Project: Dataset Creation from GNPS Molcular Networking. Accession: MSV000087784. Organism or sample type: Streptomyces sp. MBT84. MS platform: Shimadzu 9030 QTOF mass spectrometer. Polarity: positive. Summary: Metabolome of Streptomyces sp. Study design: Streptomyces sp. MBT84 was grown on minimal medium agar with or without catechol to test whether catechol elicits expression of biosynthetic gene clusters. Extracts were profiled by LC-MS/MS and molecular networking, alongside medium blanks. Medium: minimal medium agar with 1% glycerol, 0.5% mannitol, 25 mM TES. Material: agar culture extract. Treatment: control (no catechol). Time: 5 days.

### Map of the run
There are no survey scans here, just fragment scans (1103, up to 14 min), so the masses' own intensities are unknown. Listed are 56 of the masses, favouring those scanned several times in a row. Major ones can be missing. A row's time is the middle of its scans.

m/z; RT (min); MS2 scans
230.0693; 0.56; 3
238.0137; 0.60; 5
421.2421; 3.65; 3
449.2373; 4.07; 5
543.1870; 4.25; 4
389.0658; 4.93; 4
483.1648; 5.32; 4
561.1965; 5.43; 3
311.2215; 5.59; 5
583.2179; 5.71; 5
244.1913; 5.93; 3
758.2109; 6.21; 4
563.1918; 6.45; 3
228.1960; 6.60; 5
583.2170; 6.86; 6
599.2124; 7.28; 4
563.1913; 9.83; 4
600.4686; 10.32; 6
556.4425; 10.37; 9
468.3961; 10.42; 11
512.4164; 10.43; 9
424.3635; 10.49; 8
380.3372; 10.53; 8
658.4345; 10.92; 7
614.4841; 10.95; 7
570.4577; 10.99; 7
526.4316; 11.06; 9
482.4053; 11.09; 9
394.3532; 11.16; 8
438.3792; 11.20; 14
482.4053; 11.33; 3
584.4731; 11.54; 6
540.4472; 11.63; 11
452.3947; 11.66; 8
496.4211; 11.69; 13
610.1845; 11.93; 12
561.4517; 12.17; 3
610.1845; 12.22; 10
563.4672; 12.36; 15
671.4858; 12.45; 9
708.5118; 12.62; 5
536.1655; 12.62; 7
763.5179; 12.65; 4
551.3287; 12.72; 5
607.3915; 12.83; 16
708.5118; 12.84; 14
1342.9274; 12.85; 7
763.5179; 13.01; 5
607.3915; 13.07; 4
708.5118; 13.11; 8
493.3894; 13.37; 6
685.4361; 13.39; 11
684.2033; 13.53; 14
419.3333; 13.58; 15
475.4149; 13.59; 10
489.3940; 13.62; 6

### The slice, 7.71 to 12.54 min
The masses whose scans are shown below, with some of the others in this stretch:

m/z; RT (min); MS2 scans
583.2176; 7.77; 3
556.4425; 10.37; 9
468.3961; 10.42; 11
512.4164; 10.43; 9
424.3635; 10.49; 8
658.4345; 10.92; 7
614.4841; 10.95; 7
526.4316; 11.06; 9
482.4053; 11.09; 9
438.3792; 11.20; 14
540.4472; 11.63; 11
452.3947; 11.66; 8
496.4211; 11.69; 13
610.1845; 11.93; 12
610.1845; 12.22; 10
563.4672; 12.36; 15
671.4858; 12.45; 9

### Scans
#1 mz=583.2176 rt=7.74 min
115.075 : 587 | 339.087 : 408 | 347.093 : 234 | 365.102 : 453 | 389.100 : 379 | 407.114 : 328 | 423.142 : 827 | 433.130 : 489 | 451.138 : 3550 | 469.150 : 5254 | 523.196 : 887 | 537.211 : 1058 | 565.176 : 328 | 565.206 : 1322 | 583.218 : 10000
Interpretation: Ion C31H35O11+, likely [M+H]+ of C31H34O11; structure open. (p = 0.93).
Annotated peaks: 115.075: C6H11O2+; 339.087: C19H15O6+; 365.102: C21H17O6+; 423.142: C24H23O7+; 451.138: C25H23O8+; 469.150: C25H25O9+; 523.196: C29H31O9+ (C2H4O2 lost); 537.211: C30H33O9+ (CH2O2 lost); 565.206: C31H33O10+ (H2O lost); 583.218: precursor

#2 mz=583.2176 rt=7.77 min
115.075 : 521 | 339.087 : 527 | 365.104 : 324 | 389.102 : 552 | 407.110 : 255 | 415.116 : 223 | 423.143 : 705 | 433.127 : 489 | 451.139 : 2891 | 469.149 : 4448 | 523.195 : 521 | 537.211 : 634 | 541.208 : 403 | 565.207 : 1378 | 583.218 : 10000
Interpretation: Ion C31H35O11+, likely [M+H]+ of C31H34O11; structure open. (p = 0.93).
Annotated peaks: 115.075: C6H11O2+; 339.087: C19H15O6+; 389.102: C23H17O6+; 423.143: C24H23O7+; 433.127: C25H21O7+; 451.139: C25H23O8+; 469.149: C25H25O9+; 523.195: C29H31O9+ (C2H4O2 lost); 537.211: C30H33O9+ (CH2O2 lost); 541.208: C29H33O10+ (C2H2O lost); 565.207: C31H33O10+ (H2O lost); 583.218: precursor

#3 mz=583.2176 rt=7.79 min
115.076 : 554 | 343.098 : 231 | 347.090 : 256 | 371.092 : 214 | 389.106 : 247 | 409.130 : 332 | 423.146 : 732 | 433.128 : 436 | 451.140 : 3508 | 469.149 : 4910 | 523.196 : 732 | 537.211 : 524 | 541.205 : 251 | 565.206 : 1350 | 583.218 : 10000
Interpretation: Ion C31H35O11+, likely [M+H]+ of C31H34O11; structure open. (p = 0.93).
Annotated peaks: 115.076: C6H11O2+; 347.090: C21H15O5+; 433.128: C25H21O7+; 451.140: C25H23O8+; 469.149: C25H25O9+; 523.196: C29H31O9+ (C2H4O2 lost); 537.211: C30H33O9+ (CH2O2 lost); 541.205: C29H33O10+ (C2H2O lost); 565.206: C31H33O10+ (H2O lost); 583.218: precursor

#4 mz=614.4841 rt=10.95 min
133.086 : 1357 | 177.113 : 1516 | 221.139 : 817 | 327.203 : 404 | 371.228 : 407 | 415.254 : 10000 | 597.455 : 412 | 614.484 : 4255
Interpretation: Ion C31H68NO10+, likely [M+NH4]+ of C31H64O10; structure open. (p = 0.85).
Structure candidates for C31H64O10 [M+NH4]+, most likely first: CCCCCCCCCCCCCOCCOCCOCCOCCOCCOCCOCCOCCOCCO 0.05; CCCCCCCC(CCCCC)OCCOCCOCCOCCOCCOCCOCCOCCOCCO 0.05; CCCCCCCCCCCC(C)OCCOCCOCCOCCOCCOCCOCCOCCOCCO (in silico) 0.03; not listed 0.87
Annotated peaks: 133.086: C6H13O3+; 177.113: C8H17O4+; 221.139: C10H21O5+; 371.228: C16H35O9+; 415.254: C18H39O10+; 597.455: C31H65O10+ (NH3 lost); 614.484: precursor

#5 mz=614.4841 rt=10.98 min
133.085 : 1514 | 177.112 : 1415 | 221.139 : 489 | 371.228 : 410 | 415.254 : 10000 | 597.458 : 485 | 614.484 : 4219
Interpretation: Ion C31H68NO10+, likely [M+NH4]+ of C31H64O10; structure open. (p = 0.85).
Structure candidates for C31H64O10 [M+NH4]+, most likely first: CCCCCCCCCCCCCOCCOCCOCCOCCOCCOCCOCCOCCOCCO 0.05; CCCCCCCC(CCCCC)OCCOCCOCCOCCOCCOCCOCCOCCOCCO 0.05; CCCCCCCCCCCC(C)OCCOCCOCCOCCOCCOCCOCCOCCOCCO (in silico) 0.03; not listed 0.87
Annotated peaks: 133.085: C6H13O3+; 177.112: C8H17O4+; 221.139: C10H21O5+; 371.228: C16H35O9+; 415.254: C18H39O10+; 597.458: C31H65O10+ (NH3 lost); 614.484: precursor

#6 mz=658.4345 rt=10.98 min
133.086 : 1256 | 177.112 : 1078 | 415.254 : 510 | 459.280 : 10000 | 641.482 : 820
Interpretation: Formula candidates: C31H64NO13+ 0.22. By mass alone: 133.086 C6H13O3+.

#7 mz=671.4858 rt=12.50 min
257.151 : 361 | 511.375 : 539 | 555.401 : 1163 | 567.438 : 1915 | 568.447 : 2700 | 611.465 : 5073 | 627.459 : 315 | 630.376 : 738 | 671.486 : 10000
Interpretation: Ion C39H68NaO7+, likely [M+Na]+ of C39H68O7; structure open. (p = 0.84).
Structure candidates for C39H68O7 [M+Na]+, most likely first: Uvaricin, CCCCCCCCCCC(OC(C)=O)C1CCC(C2CCC(C(O)CCCCCCCCCCCCC3=CC(C)OC3=O)O2)O1 0.26; CCCCCCCCCCCCC(OC(C)=O)C1CCC(C(CCCCCCCCCCCCC2=CC(C)OC2=O)OC(C)=O)O1 0.03; not listed 0.71
Annotated peaks: 257.151: C15H22NaO2+; 511.375: C31H52NaO4+; 555.401: C33H56NaO5+; 567.438: C35H60NaO4+; 611.465: C37H64NaO5+ (C2H4O2 lost); 671.486: precursor

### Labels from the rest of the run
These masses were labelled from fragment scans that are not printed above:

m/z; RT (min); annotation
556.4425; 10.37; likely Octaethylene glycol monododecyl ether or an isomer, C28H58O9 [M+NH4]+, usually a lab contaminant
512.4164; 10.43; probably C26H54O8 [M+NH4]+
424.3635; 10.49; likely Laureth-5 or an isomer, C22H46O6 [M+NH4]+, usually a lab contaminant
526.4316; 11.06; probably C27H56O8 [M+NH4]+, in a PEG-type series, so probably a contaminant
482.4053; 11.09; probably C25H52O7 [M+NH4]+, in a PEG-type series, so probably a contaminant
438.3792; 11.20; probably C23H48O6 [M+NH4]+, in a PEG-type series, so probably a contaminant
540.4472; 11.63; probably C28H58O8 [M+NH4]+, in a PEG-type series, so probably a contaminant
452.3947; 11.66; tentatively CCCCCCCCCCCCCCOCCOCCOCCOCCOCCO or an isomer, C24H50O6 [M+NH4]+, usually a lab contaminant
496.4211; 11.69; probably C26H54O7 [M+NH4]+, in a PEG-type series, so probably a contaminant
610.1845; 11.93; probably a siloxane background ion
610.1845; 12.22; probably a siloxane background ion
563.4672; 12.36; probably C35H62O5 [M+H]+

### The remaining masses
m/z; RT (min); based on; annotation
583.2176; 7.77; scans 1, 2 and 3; probably C31H34O11 [M+H]+
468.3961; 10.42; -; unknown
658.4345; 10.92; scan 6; unknown
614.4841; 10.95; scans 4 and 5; probably C31H64O10 [M+NH4]+, in a PEG-type series, so probably a contaminant
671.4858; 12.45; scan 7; probably C39H68O7 [M+Na]+